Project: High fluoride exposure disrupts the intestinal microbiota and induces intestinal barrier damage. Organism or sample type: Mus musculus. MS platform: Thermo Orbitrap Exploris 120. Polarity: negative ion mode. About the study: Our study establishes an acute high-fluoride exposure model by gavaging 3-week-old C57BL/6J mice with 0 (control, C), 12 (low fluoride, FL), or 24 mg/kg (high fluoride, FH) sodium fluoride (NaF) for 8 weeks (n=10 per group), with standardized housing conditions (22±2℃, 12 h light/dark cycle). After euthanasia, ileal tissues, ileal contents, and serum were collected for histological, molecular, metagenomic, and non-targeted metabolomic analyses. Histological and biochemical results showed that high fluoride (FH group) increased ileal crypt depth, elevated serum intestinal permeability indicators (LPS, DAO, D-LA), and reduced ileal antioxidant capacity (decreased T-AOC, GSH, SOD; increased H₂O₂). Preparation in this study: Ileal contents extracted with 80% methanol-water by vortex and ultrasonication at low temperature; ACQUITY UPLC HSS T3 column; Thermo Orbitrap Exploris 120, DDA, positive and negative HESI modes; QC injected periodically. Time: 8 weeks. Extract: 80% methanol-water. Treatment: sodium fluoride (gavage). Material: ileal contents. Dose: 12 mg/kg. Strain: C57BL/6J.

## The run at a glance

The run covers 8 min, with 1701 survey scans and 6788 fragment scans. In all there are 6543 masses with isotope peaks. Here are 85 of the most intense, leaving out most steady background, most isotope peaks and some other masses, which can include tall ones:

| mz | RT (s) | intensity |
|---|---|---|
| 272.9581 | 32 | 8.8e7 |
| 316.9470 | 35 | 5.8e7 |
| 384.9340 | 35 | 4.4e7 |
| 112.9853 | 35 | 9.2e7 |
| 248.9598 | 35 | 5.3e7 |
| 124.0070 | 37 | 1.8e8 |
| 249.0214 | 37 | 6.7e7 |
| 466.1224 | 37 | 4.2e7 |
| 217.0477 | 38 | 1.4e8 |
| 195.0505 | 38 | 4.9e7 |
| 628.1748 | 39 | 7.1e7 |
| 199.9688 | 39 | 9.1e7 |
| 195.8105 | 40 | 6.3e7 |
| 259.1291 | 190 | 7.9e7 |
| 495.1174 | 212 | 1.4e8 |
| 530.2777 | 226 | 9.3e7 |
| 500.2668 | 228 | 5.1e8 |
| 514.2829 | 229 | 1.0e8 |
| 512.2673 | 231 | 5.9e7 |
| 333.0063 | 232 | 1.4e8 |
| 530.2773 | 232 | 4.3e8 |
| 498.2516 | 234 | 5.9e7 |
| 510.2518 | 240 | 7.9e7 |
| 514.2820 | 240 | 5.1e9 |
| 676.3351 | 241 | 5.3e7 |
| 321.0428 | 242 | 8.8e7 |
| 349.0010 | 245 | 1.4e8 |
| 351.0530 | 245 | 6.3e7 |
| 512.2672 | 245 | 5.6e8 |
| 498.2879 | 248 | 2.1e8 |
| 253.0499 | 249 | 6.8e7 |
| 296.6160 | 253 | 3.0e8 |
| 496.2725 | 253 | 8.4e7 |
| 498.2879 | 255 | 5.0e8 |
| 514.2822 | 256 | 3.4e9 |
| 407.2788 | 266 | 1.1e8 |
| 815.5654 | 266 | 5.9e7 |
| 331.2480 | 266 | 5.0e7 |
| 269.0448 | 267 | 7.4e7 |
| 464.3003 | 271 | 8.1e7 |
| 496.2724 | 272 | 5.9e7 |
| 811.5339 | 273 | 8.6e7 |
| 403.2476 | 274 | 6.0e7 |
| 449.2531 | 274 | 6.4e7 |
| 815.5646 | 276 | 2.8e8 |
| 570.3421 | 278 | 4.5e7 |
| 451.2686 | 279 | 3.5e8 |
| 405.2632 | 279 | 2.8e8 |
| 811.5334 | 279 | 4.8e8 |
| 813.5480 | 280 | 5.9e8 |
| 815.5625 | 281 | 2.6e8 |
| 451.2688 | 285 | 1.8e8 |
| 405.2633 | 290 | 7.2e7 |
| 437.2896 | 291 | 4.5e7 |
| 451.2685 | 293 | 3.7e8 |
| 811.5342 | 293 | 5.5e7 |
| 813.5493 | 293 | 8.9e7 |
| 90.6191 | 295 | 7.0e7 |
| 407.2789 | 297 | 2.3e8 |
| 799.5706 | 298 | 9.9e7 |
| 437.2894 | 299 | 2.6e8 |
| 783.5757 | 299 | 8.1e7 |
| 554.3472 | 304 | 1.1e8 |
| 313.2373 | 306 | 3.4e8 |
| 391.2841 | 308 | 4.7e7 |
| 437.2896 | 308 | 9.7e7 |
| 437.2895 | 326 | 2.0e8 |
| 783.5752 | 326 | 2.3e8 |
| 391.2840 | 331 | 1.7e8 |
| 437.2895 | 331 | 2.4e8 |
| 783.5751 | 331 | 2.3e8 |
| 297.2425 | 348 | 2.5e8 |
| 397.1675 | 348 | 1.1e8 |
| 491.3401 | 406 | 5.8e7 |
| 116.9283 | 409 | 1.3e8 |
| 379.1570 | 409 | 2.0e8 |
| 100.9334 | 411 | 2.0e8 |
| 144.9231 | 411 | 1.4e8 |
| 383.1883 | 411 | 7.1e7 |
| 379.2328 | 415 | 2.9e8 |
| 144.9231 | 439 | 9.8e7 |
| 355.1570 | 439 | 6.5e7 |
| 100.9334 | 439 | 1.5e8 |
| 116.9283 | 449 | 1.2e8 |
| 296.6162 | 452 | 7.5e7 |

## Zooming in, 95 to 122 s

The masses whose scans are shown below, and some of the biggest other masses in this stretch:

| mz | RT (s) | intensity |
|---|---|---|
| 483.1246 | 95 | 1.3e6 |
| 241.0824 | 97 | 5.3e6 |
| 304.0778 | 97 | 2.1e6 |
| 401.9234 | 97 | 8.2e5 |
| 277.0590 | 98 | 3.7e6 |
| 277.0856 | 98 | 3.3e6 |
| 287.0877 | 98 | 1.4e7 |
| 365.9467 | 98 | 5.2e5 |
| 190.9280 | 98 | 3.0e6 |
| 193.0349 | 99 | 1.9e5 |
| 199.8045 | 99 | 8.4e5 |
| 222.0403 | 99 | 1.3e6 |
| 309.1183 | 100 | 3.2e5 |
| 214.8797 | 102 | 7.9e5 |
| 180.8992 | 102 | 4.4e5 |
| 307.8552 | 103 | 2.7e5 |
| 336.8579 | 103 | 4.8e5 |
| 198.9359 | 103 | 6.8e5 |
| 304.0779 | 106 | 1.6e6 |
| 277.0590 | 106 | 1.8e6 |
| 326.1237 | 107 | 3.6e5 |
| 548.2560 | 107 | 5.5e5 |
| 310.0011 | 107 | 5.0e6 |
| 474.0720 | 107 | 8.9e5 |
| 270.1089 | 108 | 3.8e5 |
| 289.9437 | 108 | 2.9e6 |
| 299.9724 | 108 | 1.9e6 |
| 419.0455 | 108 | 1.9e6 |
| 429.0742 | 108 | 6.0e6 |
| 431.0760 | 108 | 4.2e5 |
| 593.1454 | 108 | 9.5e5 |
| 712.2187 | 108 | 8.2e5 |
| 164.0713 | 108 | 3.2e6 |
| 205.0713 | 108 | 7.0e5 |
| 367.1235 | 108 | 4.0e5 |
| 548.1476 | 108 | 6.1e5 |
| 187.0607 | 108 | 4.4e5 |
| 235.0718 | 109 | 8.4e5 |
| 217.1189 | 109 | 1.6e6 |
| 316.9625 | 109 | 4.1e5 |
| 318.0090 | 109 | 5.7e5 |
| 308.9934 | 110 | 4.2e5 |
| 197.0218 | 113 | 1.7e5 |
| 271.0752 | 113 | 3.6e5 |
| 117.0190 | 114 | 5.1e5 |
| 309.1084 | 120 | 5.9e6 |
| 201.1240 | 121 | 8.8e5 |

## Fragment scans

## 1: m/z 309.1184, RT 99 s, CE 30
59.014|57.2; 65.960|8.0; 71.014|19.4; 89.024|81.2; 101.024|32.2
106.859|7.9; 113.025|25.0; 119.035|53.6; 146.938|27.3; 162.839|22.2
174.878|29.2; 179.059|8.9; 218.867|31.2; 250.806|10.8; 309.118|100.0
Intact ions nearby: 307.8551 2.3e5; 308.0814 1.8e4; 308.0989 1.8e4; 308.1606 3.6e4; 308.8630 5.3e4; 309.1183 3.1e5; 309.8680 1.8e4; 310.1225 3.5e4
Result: Ion formula C12H21O9-; adduct and structure open. Estimated probability 1.00.
Peaks: 59.014 C2H3O2-; 71.014 C3H3O2-; 89.024 C3H5O3-; 101.024 C4H5O3-; 113.025 C5H5O3-; 119.035 C4H7O4-; 309.118 C12H21O9- precursor

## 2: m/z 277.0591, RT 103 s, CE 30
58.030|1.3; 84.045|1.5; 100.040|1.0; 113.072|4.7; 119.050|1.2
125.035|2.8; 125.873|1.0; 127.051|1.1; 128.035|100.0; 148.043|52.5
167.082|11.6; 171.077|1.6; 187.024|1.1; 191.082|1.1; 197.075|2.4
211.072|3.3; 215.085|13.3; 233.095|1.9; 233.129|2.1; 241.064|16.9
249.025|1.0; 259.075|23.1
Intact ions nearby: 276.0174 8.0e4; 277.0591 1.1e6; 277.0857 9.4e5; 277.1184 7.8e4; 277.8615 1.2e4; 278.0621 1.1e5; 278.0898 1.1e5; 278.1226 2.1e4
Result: Likely Thymidine, Cc1cn(C2CC(O)C(CO)O2)c(=O)[nH]c1=O (C10H14N2O5, [M+Cl]-). Estimated probability 0.87.
Candidates for C10H14N2O5 [M+Cl]-, with the chance of each: Thymidine, Cc1cn(C2CC(O)C(CO)O2)c(=O)[nH]c1=O (87%); something else (13%)
Peaks: 113.072 C5H9N2O-; 128.035 C5H6NO3-; 167.082 C8H11N2O2-

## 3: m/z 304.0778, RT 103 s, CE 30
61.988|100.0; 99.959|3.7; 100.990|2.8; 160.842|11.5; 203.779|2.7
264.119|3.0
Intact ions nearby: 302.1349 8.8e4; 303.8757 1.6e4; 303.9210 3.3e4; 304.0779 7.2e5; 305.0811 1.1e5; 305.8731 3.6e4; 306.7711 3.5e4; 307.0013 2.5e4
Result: Elutes with scan 2, and the two masses fit one molecule, C10H14N2O5, as [M+Cl]- there and [M+NO3]- here. Going by this scan only: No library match. Tentative formulas, best first: C10H14N3O8- 0.49.

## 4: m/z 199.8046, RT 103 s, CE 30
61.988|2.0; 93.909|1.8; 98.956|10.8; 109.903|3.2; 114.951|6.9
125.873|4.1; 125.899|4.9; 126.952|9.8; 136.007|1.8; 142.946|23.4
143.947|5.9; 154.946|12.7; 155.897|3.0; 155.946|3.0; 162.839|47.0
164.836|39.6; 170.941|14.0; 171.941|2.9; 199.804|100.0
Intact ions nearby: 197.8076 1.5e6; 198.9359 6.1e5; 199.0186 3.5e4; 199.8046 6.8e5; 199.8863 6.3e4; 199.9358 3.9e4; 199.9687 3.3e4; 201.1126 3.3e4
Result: Reads as inorganic or metal-containing ion. Estimated probability 0.80.

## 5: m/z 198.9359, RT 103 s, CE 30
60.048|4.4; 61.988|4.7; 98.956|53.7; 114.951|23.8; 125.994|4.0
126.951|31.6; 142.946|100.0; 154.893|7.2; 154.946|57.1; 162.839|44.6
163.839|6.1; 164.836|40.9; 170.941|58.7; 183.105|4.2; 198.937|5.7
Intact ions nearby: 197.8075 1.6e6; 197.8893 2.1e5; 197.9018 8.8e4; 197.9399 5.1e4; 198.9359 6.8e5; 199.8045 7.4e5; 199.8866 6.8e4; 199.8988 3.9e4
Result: Reads as inorganic or metal-containing ion. Estimated probability 0.80.

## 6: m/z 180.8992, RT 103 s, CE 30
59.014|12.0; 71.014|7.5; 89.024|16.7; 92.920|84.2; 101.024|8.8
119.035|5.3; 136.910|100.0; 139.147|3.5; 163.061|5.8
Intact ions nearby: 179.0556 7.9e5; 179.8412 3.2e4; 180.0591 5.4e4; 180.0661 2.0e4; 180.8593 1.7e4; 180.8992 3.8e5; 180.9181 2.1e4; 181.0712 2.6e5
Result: Reads as inorganic or metal-containing ion. Estimated probability 0.80.

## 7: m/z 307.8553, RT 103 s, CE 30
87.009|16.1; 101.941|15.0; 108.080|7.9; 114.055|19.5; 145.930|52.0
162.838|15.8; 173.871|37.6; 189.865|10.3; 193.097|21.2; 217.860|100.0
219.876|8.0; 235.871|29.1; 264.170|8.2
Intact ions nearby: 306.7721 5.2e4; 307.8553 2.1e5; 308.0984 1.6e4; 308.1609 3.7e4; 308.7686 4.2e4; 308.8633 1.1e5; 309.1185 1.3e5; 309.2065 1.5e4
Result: Reads as inorganic or metal-containing ion. Estimated probability 0.80.

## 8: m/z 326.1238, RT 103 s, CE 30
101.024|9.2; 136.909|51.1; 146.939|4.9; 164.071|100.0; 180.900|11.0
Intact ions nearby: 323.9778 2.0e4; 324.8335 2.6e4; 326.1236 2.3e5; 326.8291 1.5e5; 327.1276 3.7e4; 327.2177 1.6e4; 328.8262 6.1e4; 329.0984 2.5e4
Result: Ion formula probably C15H20NO7-. Estimated probability 0.89.
Candidates for C15H21NO7 [M-H]-, with the chance of each: O=c1cc2c(c(OC3OC(CO)C(O)C(O)C3O)[nH]1)CCCC2 (8%); O=c1[nH]c(OC2OC(CO)C(O)C(O)C2O)cc2c1CCCC2 (5%); O=c1cc(OC2OC(CO)C(O)C(O)C2O)[nH]c2c1CCCC2 (4%); something else (83%)
Peaks: 101.024 C4H5O3-; 164.071 C9H10NO2-

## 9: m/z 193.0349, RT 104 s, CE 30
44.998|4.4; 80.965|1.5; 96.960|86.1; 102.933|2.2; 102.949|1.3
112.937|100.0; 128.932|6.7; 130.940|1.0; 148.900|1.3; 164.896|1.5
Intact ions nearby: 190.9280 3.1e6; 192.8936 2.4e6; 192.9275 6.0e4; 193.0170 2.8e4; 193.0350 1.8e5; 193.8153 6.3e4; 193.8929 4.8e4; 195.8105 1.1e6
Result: Ion formula probably C6H9O7-. Much of the strong signal is not assigned to this ion. The spectrum may be mixed.

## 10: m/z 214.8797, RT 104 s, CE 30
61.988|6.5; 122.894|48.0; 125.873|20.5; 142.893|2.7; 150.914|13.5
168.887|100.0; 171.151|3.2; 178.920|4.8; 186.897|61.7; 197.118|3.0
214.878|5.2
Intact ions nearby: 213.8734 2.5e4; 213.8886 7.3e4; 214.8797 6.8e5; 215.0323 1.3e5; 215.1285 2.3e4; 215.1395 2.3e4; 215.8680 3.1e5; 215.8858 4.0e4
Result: Reads as inorganic or metal-containing ion. Estimated probability 0.80.

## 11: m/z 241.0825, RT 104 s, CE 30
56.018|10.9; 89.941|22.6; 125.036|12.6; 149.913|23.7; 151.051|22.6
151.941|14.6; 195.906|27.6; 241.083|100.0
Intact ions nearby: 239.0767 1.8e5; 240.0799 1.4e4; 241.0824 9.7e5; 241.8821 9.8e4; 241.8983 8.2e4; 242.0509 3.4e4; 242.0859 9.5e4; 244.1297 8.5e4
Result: Elutes with scan 2, and together they fit one molecule, C10H14N2O5, as [M+Cl]- there and [M-H]- here. Tentatively Thymidine, Cc1cn(C2CC(O)C(CO)O2)c(=O)[nH]c1=O (C10H14N2O5, [M-H]-).

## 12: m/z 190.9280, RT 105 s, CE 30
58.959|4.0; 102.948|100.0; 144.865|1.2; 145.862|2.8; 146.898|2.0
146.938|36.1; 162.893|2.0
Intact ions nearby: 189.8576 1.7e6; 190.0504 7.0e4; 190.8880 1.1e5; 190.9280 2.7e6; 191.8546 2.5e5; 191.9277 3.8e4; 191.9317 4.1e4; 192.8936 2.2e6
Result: Reads as inorganic or metal-containing ion. Estimated probability 0.80.

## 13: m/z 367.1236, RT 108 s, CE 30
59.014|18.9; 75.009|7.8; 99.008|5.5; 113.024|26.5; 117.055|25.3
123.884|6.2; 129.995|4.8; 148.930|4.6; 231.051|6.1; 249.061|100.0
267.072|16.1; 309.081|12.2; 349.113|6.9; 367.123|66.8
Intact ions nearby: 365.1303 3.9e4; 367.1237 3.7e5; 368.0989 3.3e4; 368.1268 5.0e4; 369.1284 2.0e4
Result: Ion formula C14H23O11-; adduct and structure open. Estimated probability 0.99.
Peaks: 59.014 C2H3O2-; 75.009 C2H3O3-; 99.008 C4H3O3-; 113.024 C5H5O3-; 117.055 C5H9O3-; 231.051 C9H11O7-; 249.061 C9H13O8-; 267.072 C9H15O9-; 349.113 C14H21O10- (H2O lost); 367.123 C14H23O11- precursor

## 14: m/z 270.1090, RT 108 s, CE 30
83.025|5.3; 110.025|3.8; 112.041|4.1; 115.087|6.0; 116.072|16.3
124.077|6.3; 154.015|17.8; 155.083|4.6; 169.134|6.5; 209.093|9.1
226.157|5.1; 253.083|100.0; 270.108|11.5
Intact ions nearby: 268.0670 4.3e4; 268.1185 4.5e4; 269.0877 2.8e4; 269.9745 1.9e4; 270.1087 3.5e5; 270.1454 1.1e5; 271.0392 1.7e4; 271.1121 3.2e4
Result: Ion formula probably C11H16N3O5-. Estimated probability 0.83. Class: Carboxylic acids and derivatives.
Peaks: 83.025 C3H3N2O-; 115.087 C5H11N2O-; 116.072 C5H10NO2-; 124.077 C7H10NO-; 154.015 C6H4NO4-; 155.083 C7H11N2O2-; 209.093 C10H13N2O3- (CH3NO2 lost); 253.083 C11H13N2O5- (NH3 lost); 270.108 C11H16N3O5- precursor

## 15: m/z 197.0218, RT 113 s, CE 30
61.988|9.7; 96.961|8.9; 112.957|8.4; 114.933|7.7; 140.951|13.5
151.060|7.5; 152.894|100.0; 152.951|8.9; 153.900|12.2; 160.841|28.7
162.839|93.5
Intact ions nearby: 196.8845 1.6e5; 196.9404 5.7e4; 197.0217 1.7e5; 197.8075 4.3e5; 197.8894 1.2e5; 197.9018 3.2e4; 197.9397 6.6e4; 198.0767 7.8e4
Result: Reads as inorganic or metal-containing ion. Estimated probability 0.65. The spectrum may be mixed.

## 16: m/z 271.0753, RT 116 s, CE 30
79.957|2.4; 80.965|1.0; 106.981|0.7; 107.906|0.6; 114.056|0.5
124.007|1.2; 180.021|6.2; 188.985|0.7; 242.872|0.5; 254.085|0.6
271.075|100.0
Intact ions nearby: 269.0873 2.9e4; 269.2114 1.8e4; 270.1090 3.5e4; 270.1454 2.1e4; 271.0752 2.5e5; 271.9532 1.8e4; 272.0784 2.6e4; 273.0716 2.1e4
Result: Likely formula C11H16N2O4S ([M-H]-, ion C11H15N2O4S-). Estimated probability 0.96.
Candidates for C11H16N2O4S [M-H]-, with the chance of each: NC(Cc1ccccc1)C(=O)NCCS(=O)(=O)O (in silico) (23%); something else (77%)
Peaks: 80.965 HO3S-; 106.981 C2H3O3S-; 114.056 C5H8NO2-; 124.007 C2H6NO3S-; 271.075 C11H15N2O4S- precursor

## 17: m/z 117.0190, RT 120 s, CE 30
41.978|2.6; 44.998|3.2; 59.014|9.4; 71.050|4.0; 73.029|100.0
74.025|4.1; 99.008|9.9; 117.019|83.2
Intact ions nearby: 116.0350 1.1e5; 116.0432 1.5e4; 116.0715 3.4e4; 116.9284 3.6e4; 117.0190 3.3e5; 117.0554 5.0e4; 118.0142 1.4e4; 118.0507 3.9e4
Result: Ion formula C4H5O4-; adduct and structure open. Estimated probability 1.00.
Peaks: 59.014 C2H3O2- (C2H2O2 lost); 73.029 C3H5O2- (CO2 lost); 99.008 C4H3O3- (H2O lost); 117.019 C4H5O4- precursor

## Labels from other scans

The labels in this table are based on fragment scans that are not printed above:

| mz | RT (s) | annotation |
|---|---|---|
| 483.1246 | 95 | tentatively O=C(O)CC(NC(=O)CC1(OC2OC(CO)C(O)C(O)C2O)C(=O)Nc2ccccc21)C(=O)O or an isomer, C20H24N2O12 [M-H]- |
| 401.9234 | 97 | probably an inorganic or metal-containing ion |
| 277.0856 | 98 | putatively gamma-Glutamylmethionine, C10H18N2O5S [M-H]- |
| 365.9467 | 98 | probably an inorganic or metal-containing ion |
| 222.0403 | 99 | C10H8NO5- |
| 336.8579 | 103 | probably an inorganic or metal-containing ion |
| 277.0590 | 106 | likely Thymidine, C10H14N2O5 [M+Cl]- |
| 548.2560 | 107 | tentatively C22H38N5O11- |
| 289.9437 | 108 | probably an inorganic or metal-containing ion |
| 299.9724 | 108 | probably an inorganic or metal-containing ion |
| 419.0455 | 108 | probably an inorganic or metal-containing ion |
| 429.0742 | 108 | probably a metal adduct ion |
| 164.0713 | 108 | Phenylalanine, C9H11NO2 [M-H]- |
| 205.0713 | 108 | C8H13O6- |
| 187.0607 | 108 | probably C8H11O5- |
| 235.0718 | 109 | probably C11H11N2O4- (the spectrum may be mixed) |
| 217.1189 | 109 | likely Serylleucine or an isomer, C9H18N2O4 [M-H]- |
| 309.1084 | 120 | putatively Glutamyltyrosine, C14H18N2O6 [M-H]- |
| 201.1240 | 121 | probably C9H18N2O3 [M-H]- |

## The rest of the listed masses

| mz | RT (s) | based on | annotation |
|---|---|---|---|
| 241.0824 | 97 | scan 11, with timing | probably [M-H]- of the molecule that gives 277.0590 (likely Thymidine) |
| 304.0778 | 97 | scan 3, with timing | probably [M+NO3]- of the molecule that gives 277.0590 (likely Thymidine) |
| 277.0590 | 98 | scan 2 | likely Thymidine, C10H14N2O5 [M+Cl]- |
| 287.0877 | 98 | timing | probably [M+HCOO]- of the molecule that gives 277.0590 (likely Thymidine) |
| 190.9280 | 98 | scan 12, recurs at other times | probably an inorganic or metal-containing ion (perhaps background, or a peak's tail) |
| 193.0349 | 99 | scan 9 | tentatively C6H9O7- (the spectrum may be mixed) |
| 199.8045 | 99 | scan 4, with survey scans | probably an isotope peak of 197.8075 |
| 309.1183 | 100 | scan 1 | C12H21O9- |
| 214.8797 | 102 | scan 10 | probably an inorganic or metal-containing ion |
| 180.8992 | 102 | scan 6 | probably an inorganic or metal-containing ion |
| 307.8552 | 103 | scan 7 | probably an inorganic or metal-containing ion |
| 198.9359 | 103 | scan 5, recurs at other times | probably an inorganic or metal-containing ion (perhaps background, or a peak's tail) |
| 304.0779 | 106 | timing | probably [M+NO3]- of the molecule that gives 277.0590 (likely Thymidine) |
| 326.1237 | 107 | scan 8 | tentatively C15H20NO7- |
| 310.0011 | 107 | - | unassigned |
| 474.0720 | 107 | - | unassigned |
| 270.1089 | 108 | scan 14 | tentatively C11H16N3O5- |
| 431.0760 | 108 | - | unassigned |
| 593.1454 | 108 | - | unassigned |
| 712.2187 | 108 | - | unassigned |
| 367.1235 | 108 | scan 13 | C14H23O11- |
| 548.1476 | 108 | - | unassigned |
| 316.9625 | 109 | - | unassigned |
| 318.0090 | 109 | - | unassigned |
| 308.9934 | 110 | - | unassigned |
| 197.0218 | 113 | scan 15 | probably an inorganic or metal-containing ion |
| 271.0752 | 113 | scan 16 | probably C11H16N2O4S [M-H]- |
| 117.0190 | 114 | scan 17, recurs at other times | C4H5O4- (perhaps background, or a peak's tail) |

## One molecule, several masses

- At 98 s, 4 masses probably come from one molecule, likely Thymidine (C10H14N2O5): 277.0590 [M+Cl]-, 241.0824 [M-H]-, 287.0877 [M+HCOO]- and 304.0778 [M+NO3]-.
- At 106 s, 2 masses probably come from one molecule, likely Thymidine (C10H14N2O5): 277.0590 [M+Cl]- and 304.0779 [M+NO3]-.